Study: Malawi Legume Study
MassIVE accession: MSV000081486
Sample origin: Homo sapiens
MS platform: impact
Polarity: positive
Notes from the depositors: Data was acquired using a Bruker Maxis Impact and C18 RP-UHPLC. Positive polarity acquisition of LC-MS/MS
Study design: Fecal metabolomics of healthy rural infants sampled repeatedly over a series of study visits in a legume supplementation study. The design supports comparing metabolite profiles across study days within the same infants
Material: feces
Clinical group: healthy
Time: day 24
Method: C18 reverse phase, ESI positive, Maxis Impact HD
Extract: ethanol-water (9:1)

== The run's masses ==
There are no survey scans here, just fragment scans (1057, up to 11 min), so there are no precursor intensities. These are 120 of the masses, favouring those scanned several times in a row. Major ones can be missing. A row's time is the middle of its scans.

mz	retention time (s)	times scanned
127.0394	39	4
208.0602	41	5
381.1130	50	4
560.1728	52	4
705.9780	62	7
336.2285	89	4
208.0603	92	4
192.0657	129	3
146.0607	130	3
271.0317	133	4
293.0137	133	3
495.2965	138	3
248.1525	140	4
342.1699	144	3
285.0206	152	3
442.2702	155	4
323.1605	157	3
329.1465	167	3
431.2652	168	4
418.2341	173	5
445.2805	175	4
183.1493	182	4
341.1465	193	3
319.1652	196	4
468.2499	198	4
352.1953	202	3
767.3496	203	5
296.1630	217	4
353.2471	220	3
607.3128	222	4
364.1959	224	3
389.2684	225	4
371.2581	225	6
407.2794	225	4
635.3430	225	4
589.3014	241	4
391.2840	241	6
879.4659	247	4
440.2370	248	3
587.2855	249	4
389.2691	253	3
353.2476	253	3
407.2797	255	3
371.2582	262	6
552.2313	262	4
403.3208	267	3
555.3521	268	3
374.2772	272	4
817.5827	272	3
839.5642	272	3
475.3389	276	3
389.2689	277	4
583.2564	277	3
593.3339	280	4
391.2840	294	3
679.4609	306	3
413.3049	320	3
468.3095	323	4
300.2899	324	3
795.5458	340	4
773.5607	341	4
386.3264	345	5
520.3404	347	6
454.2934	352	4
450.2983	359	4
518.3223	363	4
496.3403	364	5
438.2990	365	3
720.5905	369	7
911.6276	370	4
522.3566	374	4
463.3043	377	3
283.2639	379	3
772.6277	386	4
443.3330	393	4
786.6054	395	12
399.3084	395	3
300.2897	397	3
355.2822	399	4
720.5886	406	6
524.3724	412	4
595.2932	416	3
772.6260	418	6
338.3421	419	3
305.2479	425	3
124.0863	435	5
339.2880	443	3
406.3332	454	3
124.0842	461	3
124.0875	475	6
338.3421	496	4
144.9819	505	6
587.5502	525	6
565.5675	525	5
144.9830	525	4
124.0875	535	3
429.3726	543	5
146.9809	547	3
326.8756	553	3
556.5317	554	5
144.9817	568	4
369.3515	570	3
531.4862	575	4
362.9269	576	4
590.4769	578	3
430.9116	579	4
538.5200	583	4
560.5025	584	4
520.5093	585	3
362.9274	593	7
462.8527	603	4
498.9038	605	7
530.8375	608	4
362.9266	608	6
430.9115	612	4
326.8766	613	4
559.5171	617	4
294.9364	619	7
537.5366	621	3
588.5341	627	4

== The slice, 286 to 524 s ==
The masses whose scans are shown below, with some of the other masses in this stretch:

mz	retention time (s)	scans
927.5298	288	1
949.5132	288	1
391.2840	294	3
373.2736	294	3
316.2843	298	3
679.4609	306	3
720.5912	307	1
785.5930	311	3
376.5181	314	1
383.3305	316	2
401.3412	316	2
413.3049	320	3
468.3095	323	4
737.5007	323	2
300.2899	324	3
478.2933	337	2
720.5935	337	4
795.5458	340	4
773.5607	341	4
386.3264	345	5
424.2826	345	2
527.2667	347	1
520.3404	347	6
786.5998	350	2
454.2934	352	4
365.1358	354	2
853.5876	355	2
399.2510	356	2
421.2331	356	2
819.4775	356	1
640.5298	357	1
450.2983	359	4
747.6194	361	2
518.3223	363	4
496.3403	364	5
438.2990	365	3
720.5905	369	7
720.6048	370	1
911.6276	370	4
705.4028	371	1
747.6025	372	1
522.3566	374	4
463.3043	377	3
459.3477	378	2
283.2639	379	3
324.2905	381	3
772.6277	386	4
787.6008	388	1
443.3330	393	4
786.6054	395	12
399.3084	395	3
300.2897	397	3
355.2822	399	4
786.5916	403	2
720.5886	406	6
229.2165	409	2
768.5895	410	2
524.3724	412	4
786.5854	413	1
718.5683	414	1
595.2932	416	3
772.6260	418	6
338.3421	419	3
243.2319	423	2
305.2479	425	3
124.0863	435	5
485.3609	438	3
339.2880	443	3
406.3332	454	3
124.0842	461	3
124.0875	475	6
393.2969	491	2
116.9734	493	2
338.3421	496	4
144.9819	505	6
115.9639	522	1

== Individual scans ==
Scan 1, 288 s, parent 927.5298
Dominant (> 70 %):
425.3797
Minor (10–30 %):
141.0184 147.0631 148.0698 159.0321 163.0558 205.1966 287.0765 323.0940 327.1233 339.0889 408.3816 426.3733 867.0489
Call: Tentatively CC1OC(OC2C(OC3C(OC4CCC5(C)C(CCC6(C)C5CC=C5C7CC(C)(C)CC(O)C7(C)CCC56C)C4(C)C)OC(C(=O)O)C(O)C3O)OC(CO)C(O)C2O)C(O)C(O)C1O or a related isomer (C48H78O17, [M+H]+).
Annotated peaks: 141.0184 C6H5O4+; 205.1966 C15H25+; 287.0765 C12H15O8+; 323.0940 C19H15O5+; 327.1233 C19H19O5+; 339.0889 C19H15O6+; 425.3797 C30H49O+

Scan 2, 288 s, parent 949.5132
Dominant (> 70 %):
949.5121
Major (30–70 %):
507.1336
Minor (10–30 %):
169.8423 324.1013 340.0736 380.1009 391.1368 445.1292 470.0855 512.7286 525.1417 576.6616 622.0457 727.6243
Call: Comes out with scan 1, and together they fit one molecule, C48H78O17, as [M+H]+ there and [M+Na]+ here. Tentatively CC1OC(OC2C(OC3C(OC4CCC5(C)C(CCC6(C)C5CC=C5C7CC(C)(C)CC(O)C7(C)CCC56C)C4(C)C)OC(C(=O)O)C(O)C3O)OC(CO)C(O)C2O)C(O)C(O)C1O or a related isomer (C48H78O17, [M+Na]+).
Candidates for C48H78O17 [M+Na]+, with the chance of each: CC1OC(OC2C(OC3C(OC4CCC5(C)C(CCC6(C)C5CC=C5C7CC(C)(C)CC(O)C7(C)CCC56C)C4(C)C)OC(C(=O)O)C(O)C3O)OC(CO)C(O)C2O)C(O)C(O)C1O (44%); something else (56%)

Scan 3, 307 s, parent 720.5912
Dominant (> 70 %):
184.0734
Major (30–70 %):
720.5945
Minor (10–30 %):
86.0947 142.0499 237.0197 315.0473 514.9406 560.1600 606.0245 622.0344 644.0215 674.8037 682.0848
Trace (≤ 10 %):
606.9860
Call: [M+H]+ of PC O-32:0, C40H82NO7P (rule-based lipid annotation). Sum composition; the individual chains are not resolved.
Annotated peaks: 142.0499 C6H8NO3+; 184.0734 C5H15NO4P+; 720.5945 C40H83NO7P+ precursor

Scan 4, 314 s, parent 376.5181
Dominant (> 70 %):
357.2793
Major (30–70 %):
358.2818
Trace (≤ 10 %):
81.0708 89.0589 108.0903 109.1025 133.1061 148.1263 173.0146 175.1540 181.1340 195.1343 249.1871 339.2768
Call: By mass alone: 109.1025 C8H13+, 89.0589 C4H9O2+, 81.0708 C6H9+.

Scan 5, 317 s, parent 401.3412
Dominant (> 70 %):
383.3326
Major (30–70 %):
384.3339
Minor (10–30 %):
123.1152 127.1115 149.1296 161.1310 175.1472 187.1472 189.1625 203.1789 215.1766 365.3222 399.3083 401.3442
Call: The ion is C27H45O2+. Likely class: Steroids and steroid derivatives.
Annotated peaks: 127.1115 C8H15O+; 175.1472 C13H19+; 187.1472 C14H19+; 189.1625 C14H21+; 203.1789 C15H23+; 365.3222 C27H41+; 383.3326 C27H43O+; 401.3442 C27H45O2+ precursor
Candidates, with the chance of each: alfacalcidol, C=C1C(=CC=C2CCCC3(C)C2CCC3C(C)CCCC(C)C)CC(O)CC1O as [M+H]+ (42%); cholesta-5,7-dien-3beta,25-diol, CC(CCCC(C)(C)O)C1CCC2C3=CC=C4CC(O)CCC4(C)C3CCC21C as [M+H]+ (8%); 7-Dehydrocholesterol 5,6-oxide, CC(C)CCCC(C)C1CCC2C3=CC4OC45CC(O)CCC5(C)C3CCC21C as [M+H]+ (6%); 24S,25-dihydroxycholesterol, CC(CCC(O)C(C)(C)O)C1CCC2C3CC=C4CC(O)CCC4(C)C3CCC12C as [M+H-H2O]+ (5%); 25-epoxycholesterol, CC(CCC1OC1(C)C)C1CCC2C3CC=C4CC(O)CCC4(C)C3CCC12C as [M+H]+ (4%); something else (35%)

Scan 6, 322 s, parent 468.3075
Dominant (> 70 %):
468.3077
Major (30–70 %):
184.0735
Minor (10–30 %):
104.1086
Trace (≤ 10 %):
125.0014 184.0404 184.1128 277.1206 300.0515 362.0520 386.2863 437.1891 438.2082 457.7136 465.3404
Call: The ion is C22H47NO7P+.
Annotated peaks: 184.0735 C5H15NO4P+; 184.1128 C13H14N+; 468.3077 C22H47NO7P+ precursor

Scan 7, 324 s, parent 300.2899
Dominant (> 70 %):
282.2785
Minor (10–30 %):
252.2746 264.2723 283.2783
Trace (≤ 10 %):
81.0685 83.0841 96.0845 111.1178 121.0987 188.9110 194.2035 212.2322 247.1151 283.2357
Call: The ion is C18H38NO2+.
Annotated peaks: 111.1178 C8H15+; 282.2785 C18H36NO+

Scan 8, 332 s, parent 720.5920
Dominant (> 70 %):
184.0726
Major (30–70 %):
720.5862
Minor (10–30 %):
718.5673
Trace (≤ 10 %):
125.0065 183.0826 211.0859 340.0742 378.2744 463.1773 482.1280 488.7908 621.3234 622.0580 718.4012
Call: Lipid: PC O-32:0 (C40H82NO7P, [M+H]+). Only the total of carbons and double bonds is known.
Annotated peaks: 184.0726 C5H15NO4P+; 378.2744 C19H41NO4P+; 720.5862 C40H83NO7P+ precursor

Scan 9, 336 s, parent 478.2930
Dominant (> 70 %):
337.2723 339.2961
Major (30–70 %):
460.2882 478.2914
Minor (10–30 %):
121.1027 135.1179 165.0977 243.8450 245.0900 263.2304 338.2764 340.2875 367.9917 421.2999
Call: Level 3: LPE 18:2 | C23H44NO7P | [M+H]+. Double-bond position and branching are not determined.
Annotated peaks: 135.1179 C10H15+; 337.2723 C21H37O3+; 340.2875 C20H38NO3+; 478.2914 C23H45NO7P+ precursor

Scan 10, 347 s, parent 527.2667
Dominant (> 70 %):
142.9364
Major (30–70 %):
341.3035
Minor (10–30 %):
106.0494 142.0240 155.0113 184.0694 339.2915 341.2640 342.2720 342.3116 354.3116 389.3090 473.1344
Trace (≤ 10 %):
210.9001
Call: By mass alone: 106.0494 C3H8NO3+.

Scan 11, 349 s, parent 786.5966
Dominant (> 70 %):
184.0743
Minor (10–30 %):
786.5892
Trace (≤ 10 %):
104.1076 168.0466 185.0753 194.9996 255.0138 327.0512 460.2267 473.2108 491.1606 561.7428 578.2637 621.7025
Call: Tentative composition C44H85NO8P+. Likely class: Glycerophospholipids.

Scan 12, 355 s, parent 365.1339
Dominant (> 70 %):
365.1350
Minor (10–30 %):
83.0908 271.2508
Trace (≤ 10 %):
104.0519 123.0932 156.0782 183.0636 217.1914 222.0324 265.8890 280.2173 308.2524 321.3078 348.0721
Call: Tentative composition C20H22NaO5+. This ion alone may not settle the call.

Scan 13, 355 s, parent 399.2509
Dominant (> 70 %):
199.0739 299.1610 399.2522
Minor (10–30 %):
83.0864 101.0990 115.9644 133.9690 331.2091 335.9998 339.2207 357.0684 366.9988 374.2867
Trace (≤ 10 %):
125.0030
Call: Tentatively Tri(butoxyethyl)phosphate, CCCCOCCOP(=O)(OCCOCCCC)OCCOCCCC or a related isomer (C18H39O7P, [M+H]+). Likely class: Organic phosphoric acids and derivatives.
Annotated peaks: 83.0864 C6H11+; 299.1610 C12H28O6P+; 399.2522 C18H40O7P+ precursor
Candidates for C18H39O7P [M+H]+, with the chance of each: Tri(butoxyethyl)phosphate, CCCCOCCOP(=O)(OCCOCCCC)OCCOCCCC (62%); tris[1-(2-methylpropoxy)ethyl] phosphate, CC(C)COC(C)OP(=O)(OC(C)OCC(C)C)OC(C)OCC(C)C (8%); something else (30%)

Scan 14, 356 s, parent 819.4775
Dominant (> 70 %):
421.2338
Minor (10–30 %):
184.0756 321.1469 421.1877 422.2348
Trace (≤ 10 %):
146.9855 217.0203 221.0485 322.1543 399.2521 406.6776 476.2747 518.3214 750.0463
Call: Comes out with scan 13, and the two masses fit one molecule, C18H39O7P, as [M+H]+ there and [2M+Na]+ here. So this ion is probably C36H78NaO14P2+.
Annotated peaks: 146.9855 C4H4O4P+

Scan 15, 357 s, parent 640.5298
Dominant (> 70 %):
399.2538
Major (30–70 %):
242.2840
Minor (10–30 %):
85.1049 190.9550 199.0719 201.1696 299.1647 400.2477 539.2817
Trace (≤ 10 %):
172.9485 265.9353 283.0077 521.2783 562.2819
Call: Tentative composition C41H70NO4+.
Annotated peaks: 242.2840 C16H36N+; 299.1647 C19H23O3+; 399.2538 C25H35O4+; 400.2477 C24H34NO4+

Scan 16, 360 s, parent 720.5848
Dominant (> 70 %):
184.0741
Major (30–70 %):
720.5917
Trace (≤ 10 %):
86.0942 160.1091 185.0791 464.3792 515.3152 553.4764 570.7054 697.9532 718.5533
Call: Tentatively the lipid PC O-32:0 (C40H82NO7P, [M+H]+). A better scan would help confirm this.
Annotated peaks: 184.0741 C5H15NO4P+; 720.5917 C40H83NO7P+ precursor

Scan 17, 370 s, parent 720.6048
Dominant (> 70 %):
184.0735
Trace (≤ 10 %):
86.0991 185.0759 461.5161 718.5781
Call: Likely the lipid SM 35:0;O2 (C40H83N2O6P, [M+H]+). The selected precursor is its M+1 isotope peak.

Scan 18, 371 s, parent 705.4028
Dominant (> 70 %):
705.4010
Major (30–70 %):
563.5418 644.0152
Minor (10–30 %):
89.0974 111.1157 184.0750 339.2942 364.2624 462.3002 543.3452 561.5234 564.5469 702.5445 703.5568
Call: By mass alone: 111.1157 C8H15+, 89.0974 C5H13O+.

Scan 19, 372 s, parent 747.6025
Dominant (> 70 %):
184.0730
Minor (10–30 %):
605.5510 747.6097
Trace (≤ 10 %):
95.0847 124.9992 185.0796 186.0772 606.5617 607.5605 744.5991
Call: Tentative composition C41H84N2O7P+. This ion alone may not settle the call.
Annotated peaks: 184.0730 C5H15NO4P+; 185.0796 C9H13O4+; 747.6097 C41H84N2O7P+ precursor

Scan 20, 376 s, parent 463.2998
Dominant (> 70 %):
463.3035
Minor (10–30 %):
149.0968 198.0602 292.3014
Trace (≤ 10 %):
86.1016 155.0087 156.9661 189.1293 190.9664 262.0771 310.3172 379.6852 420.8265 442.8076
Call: By mass alone: 149.0968 C10H13O+.

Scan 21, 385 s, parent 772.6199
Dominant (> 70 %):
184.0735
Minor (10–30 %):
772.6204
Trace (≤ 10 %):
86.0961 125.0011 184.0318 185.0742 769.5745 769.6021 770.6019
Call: Lipid: PC O-36:2 (C44H86NO7P, [M+H]+). Sum composition; the individual chains are not resolved.
Annotated peaks: 125.0011 C2H6O4P+; 184.0735 C5H15NO4P+; 772.6204 C44H87NO7P+ precursor

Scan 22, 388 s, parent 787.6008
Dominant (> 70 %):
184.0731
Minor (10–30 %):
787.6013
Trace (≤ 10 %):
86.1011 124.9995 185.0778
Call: Tentative composition C44H85NO8P+. Likely class: Glycerophospholipids. The selected precursor is its M+1 isotope peak.

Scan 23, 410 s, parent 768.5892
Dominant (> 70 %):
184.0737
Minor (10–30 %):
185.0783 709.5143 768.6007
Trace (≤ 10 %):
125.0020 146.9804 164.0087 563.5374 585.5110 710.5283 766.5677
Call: Likely the lipid PC O-36:4 (C44H82NO7P, [M+H]+). A better scan would help confirm this.
Annotated peaks: 184.0737 C5H15NO4P+; 709.5143 C41H74O7P+

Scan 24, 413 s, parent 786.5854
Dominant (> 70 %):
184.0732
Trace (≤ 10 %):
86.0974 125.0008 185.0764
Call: Tentative composition C44H83NO8P+. The selected precursor is its M+2 isotope peak.

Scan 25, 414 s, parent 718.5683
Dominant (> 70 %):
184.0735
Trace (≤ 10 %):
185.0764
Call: Ion C40H81NO7P+, likely [M+H]+ of C40H80NO7P; structure open.
Annotated peaks: 184.0735 C5H15NO4P+

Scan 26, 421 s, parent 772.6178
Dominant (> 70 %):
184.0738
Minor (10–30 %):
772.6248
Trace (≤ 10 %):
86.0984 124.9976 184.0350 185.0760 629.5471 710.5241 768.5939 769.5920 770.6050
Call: [M+H]+ of PC O-36:2, C44H86NO7P (rule-based lipid annotation). Sum composition; the individual chains are not resolved.
Annotated peaks: 184.0738 C5H15NO4P+; 772.6248 C44H87NO7P+ precursor

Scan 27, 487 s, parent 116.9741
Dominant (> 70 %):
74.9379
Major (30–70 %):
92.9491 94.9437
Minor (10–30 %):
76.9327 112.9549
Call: Reads as inorganic or metal-containing ion.

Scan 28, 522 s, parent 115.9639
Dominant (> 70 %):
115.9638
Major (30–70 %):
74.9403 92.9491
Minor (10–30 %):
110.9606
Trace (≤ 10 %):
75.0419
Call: Reads as inorganic or metal-containing ion.

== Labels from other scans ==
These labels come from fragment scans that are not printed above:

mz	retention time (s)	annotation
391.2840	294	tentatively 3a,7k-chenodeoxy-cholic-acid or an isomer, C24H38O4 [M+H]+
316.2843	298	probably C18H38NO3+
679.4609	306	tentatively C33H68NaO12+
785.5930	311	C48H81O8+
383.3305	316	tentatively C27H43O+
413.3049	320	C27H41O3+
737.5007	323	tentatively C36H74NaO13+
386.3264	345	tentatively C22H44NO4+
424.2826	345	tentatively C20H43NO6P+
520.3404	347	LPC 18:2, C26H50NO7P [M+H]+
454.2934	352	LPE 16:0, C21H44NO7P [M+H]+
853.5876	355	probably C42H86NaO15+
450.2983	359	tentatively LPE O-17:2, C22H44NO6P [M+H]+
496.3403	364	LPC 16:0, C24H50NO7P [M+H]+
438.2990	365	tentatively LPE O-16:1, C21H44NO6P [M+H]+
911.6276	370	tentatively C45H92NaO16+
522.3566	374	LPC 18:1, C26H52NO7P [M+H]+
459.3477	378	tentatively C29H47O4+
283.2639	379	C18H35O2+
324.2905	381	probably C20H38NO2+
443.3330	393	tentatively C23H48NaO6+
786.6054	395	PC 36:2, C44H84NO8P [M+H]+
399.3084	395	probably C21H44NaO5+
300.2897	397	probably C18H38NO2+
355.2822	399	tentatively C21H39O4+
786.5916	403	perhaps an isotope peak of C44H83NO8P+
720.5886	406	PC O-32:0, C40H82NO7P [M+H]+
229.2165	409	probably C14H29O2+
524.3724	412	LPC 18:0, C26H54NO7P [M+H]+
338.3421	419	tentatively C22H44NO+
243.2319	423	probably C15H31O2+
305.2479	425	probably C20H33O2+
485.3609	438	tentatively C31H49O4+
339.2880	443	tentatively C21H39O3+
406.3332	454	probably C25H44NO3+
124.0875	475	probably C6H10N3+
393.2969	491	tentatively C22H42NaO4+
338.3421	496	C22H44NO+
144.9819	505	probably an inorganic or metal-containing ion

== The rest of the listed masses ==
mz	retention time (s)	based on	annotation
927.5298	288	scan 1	tentatively CC1OC(OC2C(OC3C(OC4CCC5(C)C(CCC6(C)C5CC=C5C7CC(C)(C)CC(O)C7(C)CCC56C)C4(C)C)OC(C(=O)O)C(O)C3O)OC(CO)C(O)C2O)C(O)C(O)C1O or an isomer, C48H78O17 [M+H]+
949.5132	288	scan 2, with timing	probably [M+Na]+ of the molecule that gives 927.5298 (C48H78O17)
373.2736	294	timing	probably [M+H-H2O]+ of the molecule that gives 391.2840 (tentatively 3a,7k-chenodeoxy-cholic-acid or an isomer)
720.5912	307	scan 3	PC O-32:0, C40H82NO7P [M+H]+
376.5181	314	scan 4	unassigned
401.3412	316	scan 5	C27H45O2+
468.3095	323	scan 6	C22H47NO7P+
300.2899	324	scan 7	C18H38NO2+
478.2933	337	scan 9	LPE 18:2, C23H44NO7P [M+H]+
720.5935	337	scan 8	PC O-32:0, C40H82NO7P [M+H]+
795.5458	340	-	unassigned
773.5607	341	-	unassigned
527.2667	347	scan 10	unassigned
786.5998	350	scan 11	tentatively C44H85NO8P+
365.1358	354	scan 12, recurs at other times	tentatively C20H22NaO5+ (perhaps background, or a peak's tail)
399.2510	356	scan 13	tentatively Tri(butoxyethyl)phosphate or an isomer, C18H39O7P [M+H]+, usually a lab contaminant
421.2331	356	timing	probably [M+Na]+ of the molecule that gives 399.2510 (tentatively Tri(butoxyethyl)phosphate or an isomer), usually a lab contaminant
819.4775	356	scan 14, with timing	probably [2M+Na]+ of the molecule that gives 399.2510 (tentatively Tri(butoxyethyl)phosphate or an isomer), usually a lab contaminant
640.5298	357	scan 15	tentatively C41H70NO4+
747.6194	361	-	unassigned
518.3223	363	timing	probably [M+Na]+ of the molecule that gives 496.3403 (LPC 16:0)
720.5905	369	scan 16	tentatively PC O-32:0, C40H82NO7P [M+H]+
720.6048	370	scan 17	perhaps an isotope peak of C40H84N2O6P+
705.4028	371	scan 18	unassigned
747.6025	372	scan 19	tentatively C41H84N2O7P+
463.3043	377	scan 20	unassigned
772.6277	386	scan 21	PC O-36:2, C44H86NO7P [M+H]+
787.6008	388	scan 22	perhaps an isotope peak of C44H85NO8P+
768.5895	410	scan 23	likely PC O-36:4, C44H82NO7P [M+H]+
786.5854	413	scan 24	perhaps an isotope peak of C44H83NO8P+
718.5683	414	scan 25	probably C40H80NO7P [M+H]+
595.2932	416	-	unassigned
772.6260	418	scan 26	PC O-36:2, C44H86NO7P [M+H]+
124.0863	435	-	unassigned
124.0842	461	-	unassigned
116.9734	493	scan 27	probably an inorganic or metal-containing ion
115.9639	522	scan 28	probably an inorganic or metal-containing ion

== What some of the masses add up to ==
- At 288 s, 2 masses probably come from one molecule, tentatively CC1OC(OC2C(OC3C(OC4CCC5(C)C(CCC6(C)C5CC=C5C7CC(C)(C)CC(O)C7(C)CCC56C)C4(C)C)OC(C(=O)O)C(O)C3O)OC(CO)C(O)C2O)C(O)C(O)C1O or an isomer (C48H78O17): 927.5298 [M+H]+ and 949.5132 [M+Na]+.
- At 294 s, 2 masses probably come from one molecule, tentatively 3a,7k-chenodeoxy-cholic-acid or an isomer (C24H38O4): 391.2840 [M+H]+ and 373.2736 [M+H-H2O]+.
- At 356 s, 3 masses probably come from one molecule, tentatively Tri(butoxyethyl)phosphate or an isomer (C18H39O7P), usually a lab contaminant: 399.2510 [M+H]+, 421.2331 [M+Na]+ and 819.4775 [2M+Na]+.
- At 364 s, 2 masses probably come from one molecule, LPC 16:0 (C24H50NO7P): 496.3403 [M+H]+ and 518.3223 [M+Na]+.